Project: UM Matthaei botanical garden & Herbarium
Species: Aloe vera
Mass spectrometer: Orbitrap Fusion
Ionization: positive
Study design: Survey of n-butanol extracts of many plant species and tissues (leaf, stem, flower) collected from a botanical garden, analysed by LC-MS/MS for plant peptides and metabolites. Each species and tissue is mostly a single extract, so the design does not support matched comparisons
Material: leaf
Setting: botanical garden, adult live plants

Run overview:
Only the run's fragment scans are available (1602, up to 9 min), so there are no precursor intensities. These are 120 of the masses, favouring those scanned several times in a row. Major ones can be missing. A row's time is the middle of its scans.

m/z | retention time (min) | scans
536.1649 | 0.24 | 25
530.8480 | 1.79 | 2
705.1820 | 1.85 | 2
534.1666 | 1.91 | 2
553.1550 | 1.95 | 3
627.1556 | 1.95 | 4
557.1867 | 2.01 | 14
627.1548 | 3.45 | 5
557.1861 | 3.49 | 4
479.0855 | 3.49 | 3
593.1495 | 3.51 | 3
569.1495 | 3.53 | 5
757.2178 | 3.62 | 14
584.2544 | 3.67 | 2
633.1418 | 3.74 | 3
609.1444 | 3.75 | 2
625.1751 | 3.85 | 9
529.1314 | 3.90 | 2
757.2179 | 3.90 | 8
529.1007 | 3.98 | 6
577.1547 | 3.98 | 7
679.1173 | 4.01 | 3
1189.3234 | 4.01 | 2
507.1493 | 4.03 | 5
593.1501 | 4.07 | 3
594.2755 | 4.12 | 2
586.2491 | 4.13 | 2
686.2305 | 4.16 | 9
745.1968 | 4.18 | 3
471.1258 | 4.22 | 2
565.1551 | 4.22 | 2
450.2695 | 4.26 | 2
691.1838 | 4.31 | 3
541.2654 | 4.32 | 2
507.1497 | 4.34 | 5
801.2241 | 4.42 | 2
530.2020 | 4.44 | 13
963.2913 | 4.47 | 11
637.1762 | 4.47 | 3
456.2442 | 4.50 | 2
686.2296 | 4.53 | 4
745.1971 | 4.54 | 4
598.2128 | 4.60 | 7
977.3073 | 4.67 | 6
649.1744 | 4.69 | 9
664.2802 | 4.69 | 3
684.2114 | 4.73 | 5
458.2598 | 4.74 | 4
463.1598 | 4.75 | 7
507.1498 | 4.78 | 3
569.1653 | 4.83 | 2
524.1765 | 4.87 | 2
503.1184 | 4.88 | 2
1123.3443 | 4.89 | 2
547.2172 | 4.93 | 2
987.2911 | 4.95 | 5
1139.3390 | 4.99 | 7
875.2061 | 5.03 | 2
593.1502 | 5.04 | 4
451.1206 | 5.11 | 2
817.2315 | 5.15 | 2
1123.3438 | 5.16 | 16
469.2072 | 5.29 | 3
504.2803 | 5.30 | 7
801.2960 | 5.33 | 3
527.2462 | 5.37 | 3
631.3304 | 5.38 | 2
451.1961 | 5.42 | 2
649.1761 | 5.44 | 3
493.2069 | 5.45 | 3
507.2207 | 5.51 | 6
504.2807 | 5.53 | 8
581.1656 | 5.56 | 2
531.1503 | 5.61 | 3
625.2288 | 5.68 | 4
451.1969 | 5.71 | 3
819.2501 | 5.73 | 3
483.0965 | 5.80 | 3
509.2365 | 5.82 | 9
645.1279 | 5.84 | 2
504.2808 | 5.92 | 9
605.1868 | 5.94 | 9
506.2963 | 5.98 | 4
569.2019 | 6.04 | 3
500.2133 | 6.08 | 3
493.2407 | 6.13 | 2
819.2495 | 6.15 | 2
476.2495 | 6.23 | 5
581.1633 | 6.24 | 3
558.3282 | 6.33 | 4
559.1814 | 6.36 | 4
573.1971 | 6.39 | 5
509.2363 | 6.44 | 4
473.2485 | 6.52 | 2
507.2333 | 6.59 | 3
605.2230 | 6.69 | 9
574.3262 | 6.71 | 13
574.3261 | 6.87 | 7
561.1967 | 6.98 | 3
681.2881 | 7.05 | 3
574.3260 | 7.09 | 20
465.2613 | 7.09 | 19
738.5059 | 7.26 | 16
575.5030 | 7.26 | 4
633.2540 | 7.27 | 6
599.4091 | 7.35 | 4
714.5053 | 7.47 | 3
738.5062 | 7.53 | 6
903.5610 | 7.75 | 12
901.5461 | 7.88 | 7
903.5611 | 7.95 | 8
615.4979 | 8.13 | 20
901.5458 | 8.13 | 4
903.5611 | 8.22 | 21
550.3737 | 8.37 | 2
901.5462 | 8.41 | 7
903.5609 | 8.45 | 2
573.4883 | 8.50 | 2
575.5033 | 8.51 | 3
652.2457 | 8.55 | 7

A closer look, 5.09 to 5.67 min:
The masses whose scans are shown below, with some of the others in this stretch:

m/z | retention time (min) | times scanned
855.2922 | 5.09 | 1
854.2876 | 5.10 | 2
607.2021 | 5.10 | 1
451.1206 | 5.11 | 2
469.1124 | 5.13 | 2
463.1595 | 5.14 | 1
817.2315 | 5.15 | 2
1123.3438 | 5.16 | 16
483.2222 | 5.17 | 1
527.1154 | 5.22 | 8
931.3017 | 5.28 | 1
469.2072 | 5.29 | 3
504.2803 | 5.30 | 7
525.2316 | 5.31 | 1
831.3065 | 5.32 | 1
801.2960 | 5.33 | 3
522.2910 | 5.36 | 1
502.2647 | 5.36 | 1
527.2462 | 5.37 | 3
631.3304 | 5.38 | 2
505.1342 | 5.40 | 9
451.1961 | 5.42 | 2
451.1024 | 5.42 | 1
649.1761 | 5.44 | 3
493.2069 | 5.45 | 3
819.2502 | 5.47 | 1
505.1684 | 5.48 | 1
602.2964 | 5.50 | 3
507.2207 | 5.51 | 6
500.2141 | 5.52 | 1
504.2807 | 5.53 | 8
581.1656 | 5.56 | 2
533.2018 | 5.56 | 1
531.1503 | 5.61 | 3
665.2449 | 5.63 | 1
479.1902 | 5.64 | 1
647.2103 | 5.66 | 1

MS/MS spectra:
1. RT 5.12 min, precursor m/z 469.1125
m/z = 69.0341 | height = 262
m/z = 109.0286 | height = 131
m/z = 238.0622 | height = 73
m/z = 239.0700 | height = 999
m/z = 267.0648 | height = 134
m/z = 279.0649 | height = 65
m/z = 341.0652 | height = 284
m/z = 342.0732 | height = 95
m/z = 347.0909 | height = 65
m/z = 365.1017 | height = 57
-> Composition C24H21O10+; not identified further. (p = 0.97)

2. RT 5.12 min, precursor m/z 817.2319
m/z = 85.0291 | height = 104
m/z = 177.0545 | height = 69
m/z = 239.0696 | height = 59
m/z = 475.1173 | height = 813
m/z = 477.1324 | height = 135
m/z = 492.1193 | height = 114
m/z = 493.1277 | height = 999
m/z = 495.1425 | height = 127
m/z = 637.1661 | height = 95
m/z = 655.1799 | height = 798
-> Ion formula probably C42H41O17+. (p = 0.83)

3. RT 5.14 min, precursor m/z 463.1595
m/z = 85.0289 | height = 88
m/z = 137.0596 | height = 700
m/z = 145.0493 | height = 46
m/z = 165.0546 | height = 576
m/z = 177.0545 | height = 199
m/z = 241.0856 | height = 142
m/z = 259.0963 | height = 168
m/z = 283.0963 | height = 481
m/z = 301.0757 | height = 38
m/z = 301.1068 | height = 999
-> Composition C23H27O10+; not identified further. (p = 1.00)

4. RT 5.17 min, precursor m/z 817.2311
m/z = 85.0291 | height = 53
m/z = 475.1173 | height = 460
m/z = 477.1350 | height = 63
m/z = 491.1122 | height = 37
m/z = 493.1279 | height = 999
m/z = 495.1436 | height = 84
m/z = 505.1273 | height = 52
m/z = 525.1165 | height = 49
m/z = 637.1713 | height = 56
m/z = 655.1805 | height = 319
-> Ion formula probably C42H41O17+. (p = 0.83)

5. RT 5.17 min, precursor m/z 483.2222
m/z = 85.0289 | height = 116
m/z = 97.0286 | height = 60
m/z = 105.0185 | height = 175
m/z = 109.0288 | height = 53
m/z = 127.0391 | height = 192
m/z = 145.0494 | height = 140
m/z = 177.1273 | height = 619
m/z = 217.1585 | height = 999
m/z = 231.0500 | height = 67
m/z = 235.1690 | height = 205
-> Composition C24H35O10+; not identified further. (p = 0.95)

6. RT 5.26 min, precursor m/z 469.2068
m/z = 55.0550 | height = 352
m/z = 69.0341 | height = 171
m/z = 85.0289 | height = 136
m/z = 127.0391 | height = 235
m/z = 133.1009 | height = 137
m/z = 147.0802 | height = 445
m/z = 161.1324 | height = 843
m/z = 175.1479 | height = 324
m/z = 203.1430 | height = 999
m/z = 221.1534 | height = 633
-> Composition C23H33O10+; not identified further. (p = 0.96)

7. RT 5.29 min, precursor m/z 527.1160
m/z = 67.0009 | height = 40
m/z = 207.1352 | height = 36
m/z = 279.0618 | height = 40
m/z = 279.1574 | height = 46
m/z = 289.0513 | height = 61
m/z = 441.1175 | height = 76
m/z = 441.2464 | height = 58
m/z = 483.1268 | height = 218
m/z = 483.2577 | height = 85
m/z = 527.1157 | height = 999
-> Ion formula probably C24H24NaO12+. (p = 0.88).
Possible structures for C24H24O12 [M+Na]+ (probability):
O=C(O)CC(=O)OCC1OC(Oc2ccc3c(c2)OCC(c2ccc(O)cc2)C3=O)C(O)C(O)C1O, p=8%
O=C(O)CC(=O)OCC1OC(Oc2ccc(C3CC(=O)c4ccc(O)cc4O3)cc2)C(O)C(O)C1O, p=7%
O=C(O)CC(=O)OCC1OC(Oc2cc(O)c3c(c2)OC(c2ccccc2)CC3=O)C(O)C(O)C1O (in silico), p=5%
something else, p=80%

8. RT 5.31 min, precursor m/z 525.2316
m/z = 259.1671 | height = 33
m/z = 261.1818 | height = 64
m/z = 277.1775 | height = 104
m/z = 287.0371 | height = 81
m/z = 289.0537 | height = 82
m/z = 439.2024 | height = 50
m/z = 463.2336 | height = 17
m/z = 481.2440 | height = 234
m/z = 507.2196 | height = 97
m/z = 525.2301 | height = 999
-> Likely formula C24H38O11 ([M+Na]+, ion C24H38NaO11+). (p = 0.87)

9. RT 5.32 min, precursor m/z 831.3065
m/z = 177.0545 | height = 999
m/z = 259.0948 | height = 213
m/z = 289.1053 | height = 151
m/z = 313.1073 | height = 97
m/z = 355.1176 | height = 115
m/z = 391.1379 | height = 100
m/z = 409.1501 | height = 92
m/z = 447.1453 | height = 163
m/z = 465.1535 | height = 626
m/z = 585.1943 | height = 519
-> Ion formula probably C41H51O18+. (p = 0.56)

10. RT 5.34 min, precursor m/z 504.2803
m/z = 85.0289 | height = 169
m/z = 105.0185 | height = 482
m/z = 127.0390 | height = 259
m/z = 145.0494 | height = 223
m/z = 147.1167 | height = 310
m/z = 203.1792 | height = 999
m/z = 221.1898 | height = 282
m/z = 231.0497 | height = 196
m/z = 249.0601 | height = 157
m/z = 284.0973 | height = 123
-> Likely formula C24H38O10 ([M+NH4]+, ion C24H42NO10+). (p = 0.95)

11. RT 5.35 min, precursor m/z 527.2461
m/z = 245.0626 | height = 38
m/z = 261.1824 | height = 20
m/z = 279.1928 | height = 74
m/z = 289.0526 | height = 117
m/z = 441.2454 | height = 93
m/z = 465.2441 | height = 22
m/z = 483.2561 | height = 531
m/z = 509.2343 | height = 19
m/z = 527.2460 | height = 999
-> Likely formula C24H40O11 ([M+Na]+, ion C24H40NaO11+). (p = 0.76)

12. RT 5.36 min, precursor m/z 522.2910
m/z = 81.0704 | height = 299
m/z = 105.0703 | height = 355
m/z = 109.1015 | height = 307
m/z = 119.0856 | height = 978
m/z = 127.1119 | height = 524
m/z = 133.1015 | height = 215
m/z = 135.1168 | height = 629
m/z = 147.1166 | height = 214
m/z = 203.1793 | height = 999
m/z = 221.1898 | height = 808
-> Comes out with scan 11, and together they fit one molecule, C24H40O11, as [M+Na]+ there and [M+NH4]+ here. The ion is then C24H44NO11+.

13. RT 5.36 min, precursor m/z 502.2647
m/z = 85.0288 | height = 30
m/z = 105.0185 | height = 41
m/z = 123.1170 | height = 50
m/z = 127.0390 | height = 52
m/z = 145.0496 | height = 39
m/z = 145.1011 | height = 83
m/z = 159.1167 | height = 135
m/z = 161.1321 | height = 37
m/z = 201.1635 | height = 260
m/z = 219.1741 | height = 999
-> Likely formula C24H36O10 ([M+NH4]+, ion C24H40NO10+). (p = 0.95)

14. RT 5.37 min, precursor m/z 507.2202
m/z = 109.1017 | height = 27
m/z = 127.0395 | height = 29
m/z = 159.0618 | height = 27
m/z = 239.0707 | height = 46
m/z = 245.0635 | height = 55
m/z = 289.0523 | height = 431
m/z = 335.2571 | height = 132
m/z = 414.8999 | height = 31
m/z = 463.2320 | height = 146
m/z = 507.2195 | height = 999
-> Likely formula C24H36O10 ([M+Na]+, ion C24H36NaO10+). (p = 0.78)

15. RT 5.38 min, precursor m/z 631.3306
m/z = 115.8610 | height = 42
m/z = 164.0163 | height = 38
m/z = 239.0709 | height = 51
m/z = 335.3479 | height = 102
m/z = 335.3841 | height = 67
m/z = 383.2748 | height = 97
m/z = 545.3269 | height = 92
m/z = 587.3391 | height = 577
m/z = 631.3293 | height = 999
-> Ion formula probably C29H52NaO13+. This scan alone may not settle the call. (p = 0.72)

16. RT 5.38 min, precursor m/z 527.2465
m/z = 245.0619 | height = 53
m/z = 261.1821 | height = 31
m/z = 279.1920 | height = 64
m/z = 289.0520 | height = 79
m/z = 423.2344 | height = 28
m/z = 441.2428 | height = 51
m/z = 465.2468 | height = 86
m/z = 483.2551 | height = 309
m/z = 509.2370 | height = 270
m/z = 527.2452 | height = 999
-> Likely formula C24H40O11 ([M+Na]+, ion C24H40NaO11+). (p = 0.73)

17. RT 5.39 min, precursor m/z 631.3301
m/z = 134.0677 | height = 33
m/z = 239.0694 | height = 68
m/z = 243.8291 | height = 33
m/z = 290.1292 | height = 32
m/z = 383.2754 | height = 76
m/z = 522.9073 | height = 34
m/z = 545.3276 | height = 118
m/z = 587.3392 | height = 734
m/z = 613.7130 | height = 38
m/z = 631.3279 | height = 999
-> Likely formula C29H52O13 ([M+Na]+, ion C29H52NaO13+). (p = 0.80)

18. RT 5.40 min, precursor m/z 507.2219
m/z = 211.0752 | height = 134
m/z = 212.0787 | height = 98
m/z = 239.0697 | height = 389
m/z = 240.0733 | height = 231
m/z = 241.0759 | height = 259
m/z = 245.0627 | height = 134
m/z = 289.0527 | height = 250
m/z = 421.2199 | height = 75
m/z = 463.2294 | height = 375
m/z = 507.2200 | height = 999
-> Ion formula probably C24H36NaO10+. (p = 0.51)

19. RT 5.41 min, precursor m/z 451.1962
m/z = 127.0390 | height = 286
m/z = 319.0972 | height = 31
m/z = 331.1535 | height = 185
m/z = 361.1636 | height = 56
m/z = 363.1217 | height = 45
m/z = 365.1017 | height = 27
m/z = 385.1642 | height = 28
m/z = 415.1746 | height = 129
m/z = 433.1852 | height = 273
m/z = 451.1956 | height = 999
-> Likely formula C23H30O9 ([M+H]+, ion C23H31O9+). (p = 0.70).
Possible structures for C23H30O9 [M+H]+ (probability):
CCCCOc1cc(C)c2c(=O)cc(CC(C)=O)oc2c1C1OC(CO)C(O)C(O)C1O, p=10%
something else, p=90%

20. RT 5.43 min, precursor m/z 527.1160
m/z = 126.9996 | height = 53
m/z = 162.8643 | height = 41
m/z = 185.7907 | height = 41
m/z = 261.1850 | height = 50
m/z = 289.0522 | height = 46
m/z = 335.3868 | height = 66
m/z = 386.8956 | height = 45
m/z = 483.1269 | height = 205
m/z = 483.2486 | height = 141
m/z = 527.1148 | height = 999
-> Ion formula probably C24H24NaO12+.

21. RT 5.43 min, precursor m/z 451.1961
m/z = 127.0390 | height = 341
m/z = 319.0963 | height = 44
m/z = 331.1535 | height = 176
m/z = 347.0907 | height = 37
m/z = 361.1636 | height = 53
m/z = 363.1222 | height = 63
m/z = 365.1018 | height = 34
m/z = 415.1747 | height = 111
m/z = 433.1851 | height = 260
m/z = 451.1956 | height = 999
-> Likely formula C23H30O9 ([M+H]+, ion C23H31O9+). (p = 0.70).
Possible structures for C23H30O9 [M+H]+ (probability):
CCCCOc1cc(C)c2c(=O)cc(CC(C)=O)oc2c1C1OC(CO)C(O)C(O)C1O, p=10%
something else, p=90%

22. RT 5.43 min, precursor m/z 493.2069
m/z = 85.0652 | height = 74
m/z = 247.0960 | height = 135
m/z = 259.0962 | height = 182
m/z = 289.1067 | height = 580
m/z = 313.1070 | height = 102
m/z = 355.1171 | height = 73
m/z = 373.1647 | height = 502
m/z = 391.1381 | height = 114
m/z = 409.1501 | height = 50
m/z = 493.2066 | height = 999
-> Ion formula probably C25H33O10+. This scan alone may not settle the call. (p = 0.83)

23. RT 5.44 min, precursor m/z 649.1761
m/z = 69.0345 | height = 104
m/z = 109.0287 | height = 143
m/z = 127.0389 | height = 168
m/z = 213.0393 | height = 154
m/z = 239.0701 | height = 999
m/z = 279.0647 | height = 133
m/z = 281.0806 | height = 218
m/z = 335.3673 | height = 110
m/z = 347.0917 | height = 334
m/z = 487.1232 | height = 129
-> Likely formula C30H32O16 ([M+H]+, ion C30H33O16+). (p = 0.94)

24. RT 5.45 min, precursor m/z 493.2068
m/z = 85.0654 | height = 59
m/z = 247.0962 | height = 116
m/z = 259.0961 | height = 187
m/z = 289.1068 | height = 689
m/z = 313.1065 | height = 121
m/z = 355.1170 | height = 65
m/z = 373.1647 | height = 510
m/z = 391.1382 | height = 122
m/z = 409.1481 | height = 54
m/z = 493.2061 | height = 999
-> Likely formula C25H32O10 ([M+H]+, ion C25H33O10+). This scan alone may not settle the call. (p = 0.71)

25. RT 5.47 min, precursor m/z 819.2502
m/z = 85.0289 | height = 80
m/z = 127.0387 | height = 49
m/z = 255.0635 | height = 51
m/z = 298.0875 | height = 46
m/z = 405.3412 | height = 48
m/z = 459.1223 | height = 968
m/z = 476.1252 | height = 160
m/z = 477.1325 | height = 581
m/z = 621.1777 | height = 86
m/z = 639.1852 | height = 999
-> Likely formula C42H42O17 ([M+H]+, ion C42H43O17+). (p = 0.71) Class: Anthracenes.

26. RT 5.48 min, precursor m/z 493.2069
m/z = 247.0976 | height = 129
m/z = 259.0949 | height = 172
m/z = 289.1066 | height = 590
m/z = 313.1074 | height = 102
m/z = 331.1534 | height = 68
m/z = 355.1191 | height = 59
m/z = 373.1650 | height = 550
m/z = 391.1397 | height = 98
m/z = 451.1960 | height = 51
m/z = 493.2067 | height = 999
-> Ion formula probably C25H33O10+. This scan alone may not settle the call. (p = 0.66)

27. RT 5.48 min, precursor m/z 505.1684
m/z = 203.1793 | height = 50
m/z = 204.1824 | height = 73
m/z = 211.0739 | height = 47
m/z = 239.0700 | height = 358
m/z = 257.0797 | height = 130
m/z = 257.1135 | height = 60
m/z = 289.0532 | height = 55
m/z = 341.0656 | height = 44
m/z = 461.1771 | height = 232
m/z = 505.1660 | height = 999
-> Ion formula probably C23H30NaO11+. (p = 0.84)

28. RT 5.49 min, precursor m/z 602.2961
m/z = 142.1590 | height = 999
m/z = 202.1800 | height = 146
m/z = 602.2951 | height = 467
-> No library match. Ranked ion formulas (unconfirmed): C32H44NO10+ 0.67; C27H49NNaO10S+ 0.08. Low-mass fragments fit 142.1590 C9H20N+.

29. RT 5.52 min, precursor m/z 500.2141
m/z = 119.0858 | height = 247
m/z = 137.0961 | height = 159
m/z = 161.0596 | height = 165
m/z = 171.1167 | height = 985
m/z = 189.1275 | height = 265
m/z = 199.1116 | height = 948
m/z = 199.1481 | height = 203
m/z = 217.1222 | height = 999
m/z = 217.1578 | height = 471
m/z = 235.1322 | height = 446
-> Likely formula C23H30O11 ([M+NH4]+, ion C23H34NO11+). (p = 0.96)

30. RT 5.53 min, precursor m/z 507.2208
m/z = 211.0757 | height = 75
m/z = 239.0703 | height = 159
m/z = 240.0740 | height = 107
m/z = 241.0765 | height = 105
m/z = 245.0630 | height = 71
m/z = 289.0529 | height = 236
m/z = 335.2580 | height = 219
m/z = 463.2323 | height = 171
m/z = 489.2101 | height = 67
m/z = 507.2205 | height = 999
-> Ion formula probably C24H36NaO10+. (p = 0.51)

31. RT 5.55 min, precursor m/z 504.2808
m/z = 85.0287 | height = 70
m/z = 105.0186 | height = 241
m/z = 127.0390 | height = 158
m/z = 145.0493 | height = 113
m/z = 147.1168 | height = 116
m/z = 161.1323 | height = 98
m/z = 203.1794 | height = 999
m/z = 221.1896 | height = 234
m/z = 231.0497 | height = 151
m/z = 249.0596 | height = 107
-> Likely formula C24H38O10 ([M+NH4]+, ion C24H42NO10+). (p = 0.98) Class: Prenol lipids.

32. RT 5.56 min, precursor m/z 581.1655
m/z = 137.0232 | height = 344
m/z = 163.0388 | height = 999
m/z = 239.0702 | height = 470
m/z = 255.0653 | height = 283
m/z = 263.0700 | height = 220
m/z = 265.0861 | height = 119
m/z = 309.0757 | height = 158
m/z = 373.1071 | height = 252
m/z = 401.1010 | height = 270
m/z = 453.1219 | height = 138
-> Composition C30H29O12+; not identified further. (p = 0.94)

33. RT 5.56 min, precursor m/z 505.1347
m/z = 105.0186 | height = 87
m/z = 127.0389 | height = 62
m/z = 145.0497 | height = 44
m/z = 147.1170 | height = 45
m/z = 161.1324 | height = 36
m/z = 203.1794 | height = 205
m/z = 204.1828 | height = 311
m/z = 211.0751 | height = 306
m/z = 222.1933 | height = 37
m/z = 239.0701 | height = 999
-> Composition C24H25O12+; not identified further. (p = 1.00)

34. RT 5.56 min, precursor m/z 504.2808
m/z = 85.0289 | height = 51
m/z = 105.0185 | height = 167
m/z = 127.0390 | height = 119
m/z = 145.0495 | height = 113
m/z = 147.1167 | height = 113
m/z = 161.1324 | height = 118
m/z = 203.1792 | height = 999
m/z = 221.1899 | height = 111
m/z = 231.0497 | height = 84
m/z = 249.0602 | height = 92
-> Likely formula C24H38O10 ([M+NH4]+, ion C24H42NO10+). (p = 0.98)

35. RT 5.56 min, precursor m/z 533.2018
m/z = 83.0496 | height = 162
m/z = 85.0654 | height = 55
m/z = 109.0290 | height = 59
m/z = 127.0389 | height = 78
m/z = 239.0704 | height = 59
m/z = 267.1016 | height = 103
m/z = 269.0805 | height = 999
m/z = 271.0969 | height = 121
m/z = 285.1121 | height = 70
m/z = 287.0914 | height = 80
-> Ion formula probably C27H33O11+. (p = 0.81)

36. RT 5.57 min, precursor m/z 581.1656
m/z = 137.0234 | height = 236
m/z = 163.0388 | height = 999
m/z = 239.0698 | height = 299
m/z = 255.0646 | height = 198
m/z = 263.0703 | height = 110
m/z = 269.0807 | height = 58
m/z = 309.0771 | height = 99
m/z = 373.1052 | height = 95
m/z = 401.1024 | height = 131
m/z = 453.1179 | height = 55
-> Composition C30H29O12+; not identified further. (p = 0.94)

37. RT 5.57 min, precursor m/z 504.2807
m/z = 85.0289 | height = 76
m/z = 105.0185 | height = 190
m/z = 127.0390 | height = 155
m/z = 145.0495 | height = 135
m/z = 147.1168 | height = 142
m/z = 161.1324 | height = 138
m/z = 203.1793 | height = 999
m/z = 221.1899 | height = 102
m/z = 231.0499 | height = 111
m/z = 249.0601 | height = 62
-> Likely formula C24H38O10 ([M+NH4]+, ion C24H42NO10+). (p = 0.99)

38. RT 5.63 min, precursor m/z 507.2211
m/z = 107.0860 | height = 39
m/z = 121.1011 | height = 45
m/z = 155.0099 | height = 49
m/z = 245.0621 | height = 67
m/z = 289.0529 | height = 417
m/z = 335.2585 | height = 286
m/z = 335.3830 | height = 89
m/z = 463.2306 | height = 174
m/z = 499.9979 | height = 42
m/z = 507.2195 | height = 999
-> Ion formula probably C24H36NaO10+. (p = 0.60)

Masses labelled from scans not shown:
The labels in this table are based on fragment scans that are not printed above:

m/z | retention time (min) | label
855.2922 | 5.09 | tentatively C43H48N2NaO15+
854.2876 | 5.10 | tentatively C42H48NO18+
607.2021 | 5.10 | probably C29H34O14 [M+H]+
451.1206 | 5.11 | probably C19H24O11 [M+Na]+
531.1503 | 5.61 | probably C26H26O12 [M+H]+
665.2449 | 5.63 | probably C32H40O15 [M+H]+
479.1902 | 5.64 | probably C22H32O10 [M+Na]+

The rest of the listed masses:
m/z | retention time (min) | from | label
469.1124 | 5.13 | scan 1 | C24H21O10+
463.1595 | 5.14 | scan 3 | C23H27O10+
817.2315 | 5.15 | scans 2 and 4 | tentatively C42H41O17+
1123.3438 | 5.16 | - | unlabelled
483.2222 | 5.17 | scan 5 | C24H35O10+
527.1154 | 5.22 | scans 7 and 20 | tentatively C24H24NaO12+
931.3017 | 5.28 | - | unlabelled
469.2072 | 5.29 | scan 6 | C23H33O10+
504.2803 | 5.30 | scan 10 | probably C24H38O10 [M+NH4]+
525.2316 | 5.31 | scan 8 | probably C24H38O11 [M+Na]+
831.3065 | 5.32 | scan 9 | tentatively C41H51O18+
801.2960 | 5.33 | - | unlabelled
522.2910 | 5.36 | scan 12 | probably C24H40O11 [M+NH4]+
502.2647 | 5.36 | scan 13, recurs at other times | probably C24H36O10 [M+NH4]+ (perhaps background, or a peak's tail)
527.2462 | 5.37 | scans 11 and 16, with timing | probably [M+Na]+ of the molecule that gives 522.2910 (C24H40O11)
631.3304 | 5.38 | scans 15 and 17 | probably C29H52O13 [M+Na]+
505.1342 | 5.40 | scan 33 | C24H25O12+
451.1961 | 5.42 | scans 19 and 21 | probably C23H30O9 [M+H]+
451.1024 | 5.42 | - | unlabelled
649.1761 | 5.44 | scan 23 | probably C30H32O16 [M+H]+
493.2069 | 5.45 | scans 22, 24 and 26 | probably C25H32O10 [M+H]+
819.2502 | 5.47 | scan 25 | probably C42H42O17 [M+H]+
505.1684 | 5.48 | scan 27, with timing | probably [M+Na]+ of the molecule that gives 500.2141 (C23H30O11)
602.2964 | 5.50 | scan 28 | unlabelled
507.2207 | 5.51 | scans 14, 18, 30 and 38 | probably C24H36O10 [M+Na]+
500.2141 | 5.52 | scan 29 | probably C23H30O11 [M+NH4]+
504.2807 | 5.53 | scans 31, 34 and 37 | probably C24H38O10 [M+NH4]+
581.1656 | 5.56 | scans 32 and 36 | C30H29O12+
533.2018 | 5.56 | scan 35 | tentatively C27H33O11+
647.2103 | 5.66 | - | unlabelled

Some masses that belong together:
- At 5.36 min, 2 masses probably come from one molecule, C24H40O11: 522.2910 [M+NH4]+ and 527.2462 [M+Na]+.
- At 5.52 min, 2 masses probably come from one molecule, C23H30O11: 500.2141 [M+NH4]+ and 505.1684 [M+Na]+.